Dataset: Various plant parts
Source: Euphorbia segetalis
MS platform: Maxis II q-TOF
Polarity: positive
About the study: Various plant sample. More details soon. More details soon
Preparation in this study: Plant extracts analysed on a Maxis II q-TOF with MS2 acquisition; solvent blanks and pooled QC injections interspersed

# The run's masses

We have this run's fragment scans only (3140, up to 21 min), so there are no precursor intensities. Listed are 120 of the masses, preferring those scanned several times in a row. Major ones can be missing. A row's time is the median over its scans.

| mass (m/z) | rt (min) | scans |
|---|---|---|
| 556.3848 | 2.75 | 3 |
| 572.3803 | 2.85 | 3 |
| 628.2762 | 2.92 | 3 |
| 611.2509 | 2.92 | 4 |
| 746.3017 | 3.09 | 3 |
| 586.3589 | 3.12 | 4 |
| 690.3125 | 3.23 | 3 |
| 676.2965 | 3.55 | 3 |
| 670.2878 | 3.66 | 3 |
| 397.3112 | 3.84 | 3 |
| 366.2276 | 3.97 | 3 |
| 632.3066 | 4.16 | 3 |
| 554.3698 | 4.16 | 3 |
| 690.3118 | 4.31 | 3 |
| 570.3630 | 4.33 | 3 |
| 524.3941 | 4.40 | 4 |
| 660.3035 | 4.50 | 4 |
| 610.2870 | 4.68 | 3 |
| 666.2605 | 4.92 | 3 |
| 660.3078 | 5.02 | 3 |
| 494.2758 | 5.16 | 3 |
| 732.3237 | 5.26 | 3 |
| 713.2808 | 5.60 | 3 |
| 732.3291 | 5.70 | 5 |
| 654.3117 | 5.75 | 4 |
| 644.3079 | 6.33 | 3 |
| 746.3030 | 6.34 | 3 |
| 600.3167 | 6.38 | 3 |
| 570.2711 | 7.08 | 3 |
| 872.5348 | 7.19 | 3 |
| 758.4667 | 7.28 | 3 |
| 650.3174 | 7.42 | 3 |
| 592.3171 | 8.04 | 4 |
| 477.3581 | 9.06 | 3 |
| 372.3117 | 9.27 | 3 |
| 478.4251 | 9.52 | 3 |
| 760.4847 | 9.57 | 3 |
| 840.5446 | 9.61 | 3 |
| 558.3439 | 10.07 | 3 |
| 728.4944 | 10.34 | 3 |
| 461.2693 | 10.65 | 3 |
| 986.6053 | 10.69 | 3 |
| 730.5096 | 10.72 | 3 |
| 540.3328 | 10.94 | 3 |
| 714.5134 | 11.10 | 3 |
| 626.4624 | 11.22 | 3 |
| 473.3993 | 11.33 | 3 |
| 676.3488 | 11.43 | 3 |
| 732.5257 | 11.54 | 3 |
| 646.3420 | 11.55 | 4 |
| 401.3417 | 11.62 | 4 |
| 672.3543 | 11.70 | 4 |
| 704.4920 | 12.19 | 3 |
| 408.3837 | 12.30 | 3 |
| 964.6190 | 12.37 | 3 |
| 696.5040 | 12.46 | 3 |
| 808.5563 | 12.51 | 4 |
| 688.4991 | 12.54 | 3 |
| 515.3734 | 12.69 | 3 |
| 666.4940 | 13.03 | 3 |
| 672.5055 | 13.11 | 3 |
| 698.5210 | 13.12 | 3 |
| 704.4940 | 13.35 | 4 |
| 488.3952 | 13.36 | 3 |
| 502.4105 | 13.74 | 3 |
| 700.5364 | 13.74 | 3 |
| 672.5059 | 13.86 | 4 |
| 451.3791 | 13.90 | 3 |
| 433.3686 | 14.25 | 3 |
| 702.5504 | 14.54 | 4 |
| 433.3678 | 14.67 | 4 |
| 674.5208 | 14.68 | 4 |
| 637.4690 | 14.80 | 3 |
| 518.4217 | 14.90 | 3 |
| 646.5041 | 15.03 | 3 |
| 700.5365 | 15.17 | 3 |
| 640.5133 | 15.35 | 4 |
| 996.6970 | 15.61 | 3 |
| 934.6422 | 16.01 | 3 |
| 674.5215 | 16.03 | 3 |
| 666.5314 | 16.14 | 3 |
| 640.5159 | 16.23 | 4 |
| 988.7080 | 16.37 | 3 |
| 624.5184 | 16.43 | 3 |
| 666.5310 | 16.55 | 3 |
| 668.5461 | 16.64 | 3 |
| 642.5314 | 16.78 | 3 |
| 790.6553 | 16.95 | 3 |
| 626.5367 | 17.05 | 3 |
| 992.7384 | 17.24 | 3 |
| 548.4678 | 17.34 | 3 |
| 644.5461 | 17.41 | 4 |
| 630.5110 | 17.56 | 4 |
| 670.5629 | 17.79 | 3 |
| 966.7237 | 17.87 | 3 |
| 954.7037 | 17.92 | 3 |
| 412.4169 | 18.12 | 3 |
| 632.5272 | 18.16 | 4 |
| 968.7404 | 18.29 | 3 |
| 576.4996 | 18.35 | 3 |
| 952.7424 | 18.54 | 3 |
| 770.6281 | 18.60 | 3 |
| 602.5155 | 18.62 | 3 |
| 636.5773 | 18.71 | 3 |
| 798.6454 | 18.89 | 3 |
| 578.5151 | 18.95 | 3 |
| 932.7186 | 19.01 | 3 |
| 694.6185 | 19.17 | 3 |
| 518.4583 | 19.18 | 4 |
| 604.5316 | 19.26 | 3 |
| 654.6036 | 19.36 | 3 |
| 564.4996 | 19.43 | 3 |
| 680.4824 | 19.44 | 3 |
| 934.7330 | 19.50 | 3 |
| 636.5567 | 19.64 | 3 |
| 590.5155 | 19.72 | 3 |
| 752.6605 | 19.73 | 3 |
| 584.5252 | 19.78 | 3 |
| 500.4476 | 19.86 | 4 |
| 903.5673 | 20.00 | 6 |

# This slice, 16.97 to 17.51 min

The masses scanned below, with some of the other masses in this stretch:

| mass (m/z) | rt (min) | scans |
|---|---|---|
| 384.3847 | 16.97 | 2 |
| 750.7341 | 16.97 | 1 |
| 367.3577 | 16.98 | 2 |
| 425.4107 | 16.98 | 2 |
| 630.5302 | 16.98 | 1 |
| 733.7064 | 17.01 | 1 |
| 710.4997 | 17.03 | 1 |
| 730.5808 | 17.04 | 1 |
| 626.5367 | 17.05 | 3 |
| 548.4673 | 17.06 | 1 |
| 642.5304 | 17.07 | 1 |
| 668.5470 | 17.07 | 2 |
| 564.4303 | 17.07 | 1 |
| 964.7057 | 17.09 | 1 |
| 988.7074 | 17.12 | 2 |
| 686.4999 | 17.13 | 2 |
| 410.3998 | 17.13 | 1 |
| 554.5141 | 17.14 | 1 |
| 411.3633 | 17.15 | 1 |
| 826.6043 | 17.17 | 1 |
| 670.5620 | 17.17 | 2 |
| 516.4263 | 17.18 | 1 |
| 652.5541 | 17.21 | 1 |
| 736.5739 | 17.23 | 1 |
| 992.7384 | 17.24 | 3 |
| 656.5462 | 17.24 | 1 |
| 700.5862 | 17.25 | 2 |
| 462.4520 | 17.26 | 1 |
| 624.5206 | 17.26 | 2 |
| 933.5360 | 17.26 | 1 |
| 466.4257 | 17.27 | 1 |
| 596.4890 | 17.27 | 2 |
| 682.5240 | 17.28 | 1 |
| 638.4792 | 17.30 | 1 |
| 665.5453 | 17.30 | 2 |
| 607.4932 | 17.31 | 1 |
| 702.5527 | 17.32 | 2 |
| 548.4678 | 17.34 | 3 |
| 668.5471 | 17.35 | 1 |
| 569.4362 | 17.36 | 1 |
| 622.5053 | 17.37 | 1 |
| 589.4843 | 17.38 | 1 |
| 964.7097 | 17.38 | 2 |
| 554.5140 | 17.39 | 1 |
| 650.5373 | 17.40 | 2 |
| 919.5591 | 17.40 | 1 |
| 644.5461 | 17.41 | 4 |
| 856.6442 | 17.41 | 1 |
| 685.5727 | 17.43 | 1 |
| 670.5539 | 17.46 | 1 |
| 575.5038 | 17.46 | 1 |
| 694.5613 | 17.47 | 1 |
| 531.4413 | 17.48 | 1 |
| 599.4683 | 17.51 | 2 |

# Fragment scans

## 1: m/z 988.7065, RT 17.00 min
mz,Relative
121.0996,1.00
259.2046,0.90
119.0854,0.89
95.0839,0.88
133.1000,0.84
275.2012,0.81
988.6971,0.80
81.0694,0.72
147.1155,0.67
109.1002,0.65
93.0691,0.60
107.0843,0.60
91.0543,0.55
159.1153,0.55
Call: By mass alone: 119.0854 C9H11+, 109.1002 C8H13+, 93.0691 C7H9+, 91.0543 C7H7+, 81.0694 C6H9+. Often a marker: 91.0543 (benzyl or tropylium); isomers are possible. No confident formula. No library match.

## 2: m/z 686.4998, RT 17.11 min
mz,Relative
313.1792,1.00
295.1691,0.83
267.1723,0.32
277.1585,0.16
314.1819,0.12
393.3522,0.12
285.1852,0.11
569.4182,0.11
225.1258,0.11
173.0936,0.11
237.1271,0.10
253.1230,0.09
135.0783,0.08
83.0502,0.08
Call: Likely formula C41H64O7 ([M+NH4]+, ion C41H68NO7+). Class: Prenol lipids.
Peaks: m/z 225.1258 C16H17O+ | m/z 237.1271 C17H17O+ | m/z 277.1585 C20H21O+ | m/z 285.1852 C19H25O2+ | m/z 295.1691 C20H23O2+ | m/z 313.1792 C20H25O3+ | m/z 393.3522 C29H45+ | m/z 569.4182 C36H57O5+

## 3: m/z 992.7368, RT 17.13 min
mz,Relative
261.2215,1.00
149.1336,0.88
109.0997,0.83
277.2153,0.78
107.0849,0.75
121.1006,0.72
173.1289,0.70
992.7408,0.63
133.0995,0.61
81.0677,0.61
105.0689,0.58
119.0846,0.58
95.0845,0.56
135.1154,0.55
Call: Tentative composition C57H102NO12+.
Peaks: m/z 95.0845 C7H11+ | m/z 105.0689 C8H9+ | m/z 107.0849 C8H11+ | m/z 119.0846 C9H11+ | m/z 261.2215 C18H29O+ | m/z 277.2153 C18H29O2+ | m/z 992.7408 precursor

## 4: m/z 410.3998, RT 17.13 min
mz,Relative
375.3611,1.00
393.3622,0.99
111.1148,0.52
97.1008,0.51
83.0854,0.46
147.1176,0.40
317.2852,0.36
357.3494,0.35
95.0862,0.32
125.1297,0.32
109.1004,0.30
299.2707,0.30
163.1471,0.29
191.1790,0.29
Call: Tentative composition C26H52NO2+.

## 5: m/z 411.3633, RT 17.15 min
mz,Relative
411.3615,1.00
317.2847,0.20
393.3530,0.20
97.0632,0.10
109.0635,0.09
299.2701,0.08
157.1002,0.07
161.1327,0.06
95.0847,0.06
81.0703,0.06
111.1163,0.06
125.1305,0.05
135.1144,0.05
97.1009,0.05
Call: Tentative composition C29H47O+. A better scan would help confirm this.

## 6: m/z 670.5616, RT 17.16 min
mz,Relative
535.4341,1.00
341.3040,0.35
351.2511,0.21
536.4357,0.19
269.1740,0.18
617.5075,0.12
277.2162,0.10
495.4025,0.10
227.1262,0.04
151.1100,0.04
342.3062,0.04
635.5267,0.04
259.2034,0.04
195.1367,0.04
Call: Composition C39H76NO7+; not identified further. A better scan would help confirm this. Much of the strong signal is not assigned to this ion.

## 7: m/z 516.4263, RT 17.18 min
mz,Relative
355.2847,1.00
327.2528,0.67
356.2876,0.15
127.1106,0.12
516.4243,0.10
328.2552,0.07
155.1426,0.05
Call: Likely formula C29H54O6 ([M+NH4]+, ion C29H58NO6+). Class: Glycerolipids.
Peaks: m/z 127.1106 C8H15O+ | m/z 155.1426 C10H19O+ | m/z 327.2528 C19H35O4+ | m/z 355.2847 C21H39O4+ | m/z 516.4243 precursor

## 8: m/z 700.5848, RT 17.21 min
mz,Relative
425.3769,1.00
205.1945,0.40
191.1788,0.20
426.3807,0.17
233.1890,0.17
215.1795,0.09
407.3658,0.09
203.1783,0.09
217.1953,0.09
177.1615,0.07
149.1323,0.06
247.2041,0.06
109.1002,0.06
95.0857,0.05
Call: Likely formula C44H74O5 ([M+NH4]+, ion C44H78NO5+).
Peaks: m/z 95.0857 C7H11+ | m/z 109.1002 C8H13+ | m/z 149.1323 C11H17+ | m/z 191.1788 C14H23+ | m/z 203.1783 C15H23+ | m/z 205.1945 C15H25+ | m/z 215.1795 C16H23+ | m/z 217.1953 C16H25+ | m/z 233.1890 C16H25O+ | m/z 247.2041 C17H27O+ | m/z 407.3658 C30H47+ | m/z 425.3769 C30H49O+

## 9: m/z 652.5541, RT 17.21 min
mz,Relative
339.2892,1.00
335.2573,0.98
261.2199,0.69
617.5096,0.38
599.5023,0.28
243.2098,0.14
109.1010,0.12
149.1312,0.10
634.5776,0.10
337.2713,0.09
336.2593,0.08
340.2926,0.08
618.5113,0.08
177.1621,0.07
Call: Tentative composition C39H74NO6+.
Peaks: m/z 109.1010 C8H13+ | m/z 149.1312 C11H17+ | m/z 243.2098 C18H27+ | m/z 261.2199 C18H29O+ | m/z 335.2573 C21H35O3+ | m/z 337.2713 C21H37O3+ | m/z 339.2892 C21H39O3+ | m/z 599.5023 C39H67O4+ loss of 2 H2O + NH3 | m/z 617.5096 C39H69O5+ loss of H2O + NH3

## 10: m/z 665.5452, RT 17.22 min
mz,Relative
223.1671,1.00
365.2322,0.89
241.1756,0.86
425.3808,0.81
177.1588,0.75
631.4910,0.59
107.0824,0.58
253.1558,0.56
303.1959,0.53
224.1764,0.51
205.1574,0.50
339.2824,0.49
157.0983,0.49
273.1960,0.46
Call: Tentative composition C39H73N2O6+. This ion alone may not settle the call.

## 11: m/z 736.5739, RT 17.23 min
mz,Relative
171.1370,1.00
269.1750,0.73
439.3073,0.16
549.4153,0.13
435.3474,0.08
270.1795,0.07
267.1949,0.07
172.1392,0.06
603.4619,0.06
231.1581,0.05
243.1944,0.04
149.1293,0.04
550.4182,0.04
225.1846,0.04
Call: Tentative composition C43H78NO8+.
Peaks: m/z 171.1370 C10H19O2+ | m/z 231.1581 C12H23O4+ | m/z 243.1944 C14H27O3+ | m/z 267.1949 C16H27O3+ | m/z 269.1750 C15H25O4+ | m/z 435.3474 C27H47O4+ | m/z 549.4153 C33H57O6+ | m/z 603.4619 C37H63O6+

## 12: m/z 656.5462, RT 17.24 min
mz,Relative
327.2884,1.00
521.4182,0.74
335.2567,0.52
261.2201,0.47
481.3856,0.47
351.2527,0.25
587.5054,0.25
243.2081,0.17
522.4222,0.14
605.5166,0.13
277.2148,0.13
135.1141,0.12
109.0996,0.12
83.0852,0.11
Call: Tentative composition C38H74NO7+.
Peaks: m/z 83.0852 C6H11+ | m/z 261.2201 C18H29O+ | m/z 277.2148 C18H29O2+ | m/z 327.2884 C20H39O3+ | m/z 335.2567 C21H35O3+ | m/z 351.2527 C21H35O4+ | m/z 481.3856 C29H53O5+

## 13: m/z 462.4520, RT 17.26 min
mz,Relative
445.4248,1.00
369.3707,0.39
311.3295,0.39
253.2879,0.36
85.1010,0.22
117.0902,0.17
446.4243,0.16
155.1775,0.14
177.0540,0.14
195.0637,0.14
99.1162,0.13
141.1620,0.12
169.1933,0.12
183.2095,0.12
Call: [M+NH4]+ of C27H56O4; a weak lead is 1-[1-(1-octadecoxypropan-2-yloxy)propan-2-yloxy]propan-2-ol, CCCCCCCCCCCCCCCCCCOCC(C)OCC(C)OCC(C)O or something close to it.
Peaks: m/z 85.1010 C6H13+ | m/z 99.1162 C7H15+ | m/z 117.0902 C6H13O2+ | m/z 183.2095 C13H27+ | m/z 253.2879 C18H37+ | m/z 369.3707 C24H49O2+ | m/z 445.4248 C27H57O4+ loss of NH3
Structure candidates for C27H56O4 [M+NH4]+, most likely first: 1-[1-(1-octadecoxypropan-2-yloxy)propan-2-yloxy]propan-2-ol, CCCCCCCCCCCCCCCCCCOCC(C)OCC(C)OCC(C)O: 0.16 | something else: 0.84

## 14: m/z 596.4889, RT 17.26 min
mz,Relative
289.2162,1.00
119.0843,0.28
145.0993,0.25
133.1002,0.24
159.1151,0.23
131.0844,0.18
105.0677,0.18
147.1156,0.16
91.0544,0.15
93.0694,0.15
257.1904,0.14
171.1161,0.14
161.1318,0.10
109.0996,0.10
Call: Likely formula C35H62O6 ([M+NH4]+, ion C35H66NO6+).
Peaks: m/z 91.0544 C7H7+ | m/z 93.0694 C7H9+ | m/z 119.0843 C9H11+ | m/z 131.0844 C10H11+ | m/z 147.1156 C11H15+ | m/z 161.1318 C12H17+ | m/z 171.1161 C13H15+ | m/z 257.1904 C18H25O+ | m/z 289.2162 C19H29O2+

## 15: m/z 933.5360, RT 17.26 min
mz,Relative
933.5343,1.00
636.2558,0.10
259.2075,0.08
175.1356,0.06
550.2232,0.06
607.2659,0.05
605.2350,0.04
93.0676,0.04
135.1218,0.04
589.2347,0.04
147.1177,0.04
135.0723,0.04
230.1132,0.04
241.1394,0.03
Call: No confident formula. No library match.

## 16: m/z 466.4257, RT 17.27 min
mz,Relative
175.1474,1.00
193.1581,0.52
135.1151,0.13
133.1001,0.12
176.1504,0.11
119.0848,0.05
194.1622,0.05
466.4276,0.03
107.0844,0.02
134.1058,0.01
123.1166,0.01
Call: Likely formula C29H52O3 ([M+NH4]+, ion C29H56NO3+).
Peaks: m/z 119.0848 C9H11+ | m/z 175.1474 C13H19+ | m/z 193.1581 C13H21O+ | m/z 466.4276 precursor
Structure candidates for C29H52O3 [M+NH4]+, most likely first: CCCCCCCCCCCCCCCC(=O)OC1CC(C)=C(CCC(C)=O)C(C)(C)C1 (in silico): 0.11 | something else: 0.89

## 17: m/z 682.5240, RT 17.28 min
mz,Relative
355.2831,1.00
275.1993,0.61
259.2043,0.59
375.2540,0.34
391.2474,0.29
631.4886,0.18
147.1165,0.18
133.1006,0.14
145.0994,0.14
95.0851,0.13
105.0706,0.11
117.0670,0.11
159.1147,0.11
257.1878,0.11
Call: By mass alone: 147.1165 C11H15+, 95.0851 C7H11+. No confident formula. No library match.

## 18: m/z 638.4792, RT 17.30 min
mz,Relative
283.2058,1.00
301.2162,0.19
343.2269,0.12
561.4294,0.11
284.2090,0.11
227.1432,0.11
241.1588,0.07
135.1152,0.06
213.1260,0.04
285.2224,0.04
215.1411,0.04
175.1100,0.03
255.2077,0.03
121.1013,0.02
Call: Tentative composition C40H64NO5+. Class: Prenol lipids.
Peaks: m/z 213.1260 C15H17O+ | m/z 227.1432 C16H19O+ | m/z 241.1588 C17H21O+ | m/z 283.2058 C20H27O+ | m/z 301.2162 C20H29O2+ | m/z 343.2269 C22H31O3+ | m/z 561.4294 C38H57O3+ loss of C2H7NO2

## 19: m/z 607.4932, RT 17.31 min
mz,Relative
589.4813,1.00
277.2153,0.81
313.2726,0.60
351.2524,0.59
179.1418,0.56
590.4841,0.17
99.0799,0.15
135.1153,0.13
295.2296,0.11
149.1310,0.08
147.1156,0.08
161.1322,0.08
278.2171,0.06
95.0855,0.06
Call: Tentative composition C37H67O6+.
Peaks: m/z 95.0855 C7H11+ | m/z 99.0799 C6H11O+ | m/z 147.1156 C11H15+ | m/z 161.1322 C12H17+ | m/z 179.1418 C12H19O+ | m/z 277.2153 C18H29O2+ | m/z 313.2726 C19H37O3+ | m/z 351.2524 C21H35O4+ | m/z 589.4813 C37H65O5+ loss of H2O

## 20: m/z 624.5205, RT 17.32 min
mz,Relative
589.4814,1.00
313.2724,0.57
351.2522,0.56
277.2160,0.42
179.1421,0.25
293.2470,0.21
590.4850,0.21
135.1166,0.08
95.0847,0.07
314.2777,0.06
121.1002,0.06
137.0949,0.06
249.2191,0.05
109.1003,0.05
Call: Likely formula C37H66O6 ([M+NH4]+, ion C37H70NO6+). Class: Glycerolipids.
Peaks: m/z 95.0847 C7H11+ | m/z 109.1003 C8H13+ | m/z 135.1166 C10H15+ | m/z 137.0949 C9H13O+ | m/z 179.1421 C12H19O+ | m/z 277.2160 C18H29O2+ | m/z 293.2470 C19H33O2+ | m/z 313.2724 C19H37O3+ | m/z 351.2522 C21H35O4+ | m/z 589.4814 C37H65O5+ loss of H2O + NH3

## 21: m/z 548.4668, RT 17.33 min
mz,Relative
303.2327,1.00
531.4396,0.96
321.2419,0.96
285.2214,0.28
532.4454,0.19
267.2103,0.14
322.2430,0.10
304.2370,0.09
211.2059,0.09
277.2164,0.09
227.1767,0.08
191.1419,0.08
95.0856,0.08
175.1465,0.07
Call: Likely formula C34H58O4 ([M+NH4]+, ion C34H62NO4+).
Peaks: m/z 95.0856 C7H11+ | m/z 191.1419 C13H19O+ | m/z 211.2059 C14H27O+ | m/z 267.2103 C20H27+ | m/z 277.2164 C18H29O2+ | m/z 285.2214 C20H29O+ | m/z 321.2419 C20H33O3+ | m/z 531.4396 C34H59O4+ loss of NH3

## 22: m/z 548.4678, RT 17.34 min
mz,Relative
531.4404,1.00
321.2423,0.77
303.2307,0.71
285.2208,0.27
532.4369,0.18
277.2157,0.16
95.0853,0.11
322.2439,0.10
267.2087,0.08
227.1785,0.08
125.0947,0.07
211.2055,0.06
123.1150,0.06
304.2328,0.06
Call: Likely formula C34H58O4 ([M+NH4]+, ion C34H62NO4+).
Peaks: m/z 95.0853 C7H11+ | m/z 211.2055 C14H27O+ | m/z 227.1785 C17H23+ | m/z 277.2157 C18H29O2+ | m/z 285.2208 C20H29O+ | m/z 303.2307 C20H31O2+ | m/z 321.2423 C20H33O3+ | m/z 531.4404 C34H59O4+ loss of NH3 | m/z 532.4369 C33H58NO4+ loss of CH4

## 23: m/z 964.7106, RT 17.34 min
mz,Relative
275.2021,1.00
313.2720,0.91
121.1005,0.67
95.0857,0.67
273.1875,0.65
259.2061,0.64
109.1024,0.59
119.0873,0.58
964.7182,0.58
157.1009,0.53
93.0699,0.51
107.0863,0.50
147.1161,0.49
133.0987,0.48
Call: By mass alone: 157.1009 C12H13+, 147.1161 C11H15+, 95.0857 C7H11+, 93.0699 C7H9+. No confident formula. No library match.

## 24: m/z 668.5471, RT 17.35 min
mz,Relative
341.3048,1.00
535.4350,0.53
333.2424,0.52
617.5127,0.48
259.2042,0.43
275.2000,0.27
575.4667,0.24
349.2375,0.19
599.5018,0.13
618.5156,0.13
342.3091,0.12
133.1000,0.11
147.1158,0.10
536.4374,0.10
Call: Tentative composition C39H74NO7+.
Peaks: m/z 147.1158 C11H15+ | m/z 259.2042 C18H27O+ | m/z 275.2000 C18H27O2+ | m/z 333.2424 C21H33O3+ | m/z 341.3048 C21H41O3+ | m/z 349.2375 C21H33O4+ | m/z 535.4350 C33H59O5+ | m/z 575.4667 C36H63O5+

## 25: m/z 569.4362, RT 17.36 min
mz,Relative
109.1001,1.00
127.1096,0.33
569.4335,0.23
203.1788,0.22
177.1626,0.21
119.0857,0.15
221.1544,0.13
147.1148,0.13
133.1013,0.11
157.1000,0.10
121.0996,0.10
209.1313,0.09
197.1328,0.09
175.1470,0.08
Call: By mass alone: 119.0857 C9H11+. No confident formula. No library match.

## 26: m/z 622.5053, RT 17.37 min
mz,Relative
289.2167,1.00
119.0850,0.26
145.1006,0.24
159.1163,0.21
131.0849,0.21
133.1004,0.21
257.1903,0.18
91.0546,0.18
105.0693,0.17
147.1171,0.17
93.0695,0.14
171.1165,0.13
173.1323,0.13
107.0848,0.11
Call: Tentative composition C37H68NO6+.
Peaks: m/z 91.0546 C7H7+ | m/z 93.0695 C7H9+ | m/z 105.0693 C8H9+ | m/z 107.0848 C8H11+ | m/z 119.0850 C9H11+ | m/z 131.0849 C10H11+ | m/z 145.1006 C11H13+ | m/z 147.1171 C11H15+ | m/z 159.1163 C12H15+ | m/z 171.1165 C13H15+ | m/z 173.1323 C13H17+ | m/z 257.1903 C18H25O+ | m/z 289.2167 C19H29O2+

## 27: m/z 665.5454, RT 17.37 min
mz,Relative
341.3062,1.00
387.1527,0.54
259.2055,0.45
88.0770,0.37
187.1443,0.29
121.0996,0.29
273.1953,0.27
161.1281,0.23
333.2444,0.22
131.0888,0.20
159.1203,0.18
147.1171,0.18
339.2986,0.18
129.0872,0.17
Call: Tentative composition C39H73N2O6+. This ion alone may not settle the call.
Peaks: m/z 147.1171 C11H15+ | m/z 161.1281 C7H17N2O2+ | m/z 187.1443 C9H19N2O2+ | m/z 259.2055 C18H27O+ | m/z 273.1953 C17H25N2O+ | m/z 333.2444 C24H31N+• | m/z 339.2986 C20H39N2O2+ | m/z 341.3062 C24H39N+•

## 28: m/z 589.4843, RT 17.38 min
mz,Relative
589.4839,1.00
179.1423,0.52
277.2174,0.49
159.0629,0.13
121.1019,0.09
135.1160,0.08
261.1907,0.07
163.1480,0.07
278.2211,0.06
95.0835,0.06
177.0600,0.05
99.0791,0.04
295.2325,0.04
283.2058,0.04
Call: Tentative composition C37H65O5+.

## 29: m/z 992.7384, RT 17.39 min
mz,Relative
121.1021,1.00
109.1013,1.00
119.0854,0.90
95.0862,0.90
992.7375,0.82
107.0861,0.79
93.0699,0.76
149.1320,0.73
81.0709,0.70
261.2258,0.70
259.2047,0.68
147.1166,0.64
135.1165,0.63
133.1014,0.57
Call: Tentative composition C57H102NO12+.
Peaks: m/z 93.0699 C7H9+ | m/z 95.0862 C7H11+ | m/z 107.0861 C8H11+ | m/z 109.1013 C8H13+ | m/z 119.0854 C9H11+ | m/z 135.1165 C10H15+ | m/z 147.1166 C11H15+ | m/z 149.1320 C11H17+ | m/z 259.2047 C18H27O+ | m/z 992.7375 precursor

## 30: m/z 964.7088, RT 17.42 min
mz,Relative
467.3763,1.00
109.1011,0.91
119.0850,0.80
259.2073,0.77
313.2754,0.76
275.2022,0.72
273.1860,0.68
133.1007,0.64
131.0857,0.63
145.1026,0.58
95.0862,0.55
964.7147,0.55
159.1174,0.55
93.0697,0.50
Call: By mass alone: 131.0857 C10H11+, 119.0850 C9H11+, 109.1011 C8H13+, 93.0697 C7H9+. No confident formula. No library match.

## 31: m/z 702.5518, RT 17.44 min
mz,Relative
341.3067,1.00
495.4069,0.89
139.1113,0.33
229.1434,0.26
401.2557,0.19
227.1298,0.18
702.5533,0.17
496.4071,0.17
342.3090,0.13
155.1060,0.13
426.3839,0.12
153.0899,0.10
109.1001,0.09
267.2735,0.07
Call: By mass alone: 139.1113 C9H15O+, 109.1001 C8H13+. No confident formula. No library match.

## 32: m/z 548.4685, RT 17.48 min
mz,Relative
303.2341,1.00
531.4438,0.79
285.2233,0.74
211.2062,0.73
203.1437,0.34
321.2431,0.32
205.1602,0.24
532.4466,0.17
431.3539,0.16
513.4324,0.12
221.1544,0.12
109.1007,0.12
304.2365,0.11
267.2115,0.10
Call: Composition C34H62NO4+; not identified further. A better scan would help confirm this.

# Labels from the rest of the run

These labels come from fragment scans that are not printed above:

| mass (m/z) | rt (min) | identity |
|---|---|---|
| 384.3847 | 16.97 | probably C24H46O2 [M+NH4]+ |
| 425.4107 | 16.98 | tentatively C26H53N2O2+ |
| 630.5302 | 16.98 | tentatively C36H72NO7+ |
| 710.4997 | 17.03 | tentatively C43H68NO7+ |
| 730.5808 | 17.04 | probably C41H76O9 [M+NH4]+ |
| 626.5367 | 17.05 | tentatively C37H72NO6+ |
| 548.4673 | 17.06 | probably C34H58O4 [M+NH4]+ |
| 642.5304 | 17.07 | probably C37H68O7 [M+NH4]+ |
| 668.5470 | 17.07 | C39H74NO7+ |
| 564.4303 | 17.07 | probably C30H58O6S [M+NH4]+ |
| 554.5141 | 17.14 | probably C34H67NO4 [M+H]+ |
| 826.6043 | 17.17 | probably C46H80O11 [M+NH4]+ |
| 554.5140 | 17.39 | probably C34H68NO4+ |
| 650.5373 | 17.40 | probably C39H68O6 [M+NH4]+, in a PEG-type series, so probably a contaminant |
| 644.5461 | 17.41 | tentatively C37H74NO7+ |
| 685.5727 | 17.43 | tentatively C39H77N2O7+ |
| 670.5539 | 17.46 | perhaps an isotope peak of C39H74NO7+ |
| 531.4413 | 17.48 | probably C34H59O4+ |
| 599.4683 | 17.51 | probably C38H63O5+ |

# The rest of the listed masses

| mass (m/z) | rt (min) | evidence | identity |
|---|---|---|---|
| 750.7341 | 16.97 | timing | probably [2M+NH4]+ of the molecule that gives 384.3847 (C24H46O2) |
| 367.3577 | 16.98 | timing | probably [M+H]+ of the molecule that gives 384.3847 (C24H46O2) |
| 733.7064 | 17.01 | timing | probably [2M+H]+ of the molecule that gives 384.3847 (C24H46O2) |
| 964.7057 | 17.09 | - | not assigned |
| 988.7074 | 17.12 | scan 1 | not assigned |
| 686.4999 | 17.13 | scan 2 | probably C41H64O7 [M+NH4]+ |
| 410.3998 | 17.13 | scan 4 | tentatively C26H52NO2+ |
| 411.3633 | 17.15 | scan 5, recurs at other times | tentatively C29H47O+ (perhaps background, or a peak's tail) |
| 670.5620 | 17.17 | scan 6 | probably C39H76NO7+ (the spectrum may be mixed) |
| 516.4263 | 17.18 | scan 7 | probably C29H54O6 [M+NH4]+ |
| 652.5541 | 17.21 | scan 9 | tentatively C39H74NO6+ |
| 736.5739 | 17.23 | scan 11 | tentatively C43H78NO8+ |
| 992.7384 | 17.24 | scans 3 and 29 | tentatively C57H102NO12+ |
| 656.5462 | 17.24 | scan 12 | tentatively C38H74NO7+ |
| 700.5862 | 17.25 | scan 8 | probably C44H74O5 [M+NH4]+ |
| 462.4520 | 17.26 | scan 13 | tentatively 1-[1-(1-octadecoxypropan-2-yloxy)propan-2-yloxy]propan-2-ol or an isomer, C27H56O4 [M+NH4]+ |
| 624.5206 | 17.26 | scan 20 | probably C37H66O6 [M+NH4]+ |
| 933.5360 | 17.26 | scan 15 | not assigned |
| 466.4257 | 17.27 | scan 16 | probably C29H52O3 [M+NH4]+ |
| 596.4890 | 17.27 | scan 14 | probably C35H62O6 [M+NH4]+ |
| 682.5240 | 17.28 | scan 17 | not assigned |
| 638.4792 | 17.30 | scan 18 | tentatively C40H64NO5+ |
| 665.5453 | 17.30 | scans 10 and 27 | tentatively C39H73N2O6+ |
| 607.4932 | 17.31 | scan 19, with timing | probably [M+H]+ of the molecule that gives 624.5206 (C37H66O6) |
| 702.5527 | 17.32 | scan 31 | not assigned |
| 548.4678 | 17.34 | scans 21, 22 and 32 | probably C34H58O4 [M+NH4]+ |
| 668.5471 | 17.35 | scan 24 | tentatively C39H74NO7+ |
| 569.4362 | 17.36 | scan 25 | not assigned |
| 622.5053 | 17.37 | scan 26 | tentatively C37H68NO6+ |
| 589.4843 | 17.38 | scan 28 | tentatively C37H65O5+ |
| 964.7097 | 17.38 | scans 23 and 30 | not assigned |
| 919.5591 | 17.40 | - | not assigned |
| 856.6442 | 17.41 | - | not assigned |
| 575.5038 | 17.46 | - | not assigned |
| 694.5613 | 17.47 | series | likely an ethoxylated polymer, in a series 44.026 Da apart in neutral mass |

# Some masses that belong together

- At 16.97 min, 4 masses probably come from one molecule, C24H46O2: 384.3847 [M+NH4]+, 367.3577 [M+H]+, 733.7064 [2M+H]+ and 750.7341 [2M+NH4]+.
- At 17.26 min, 2 masses probably come from one molecule, C37H66O6: 624.5206 [M+NH4]+ and 607.4932 [M+H]+.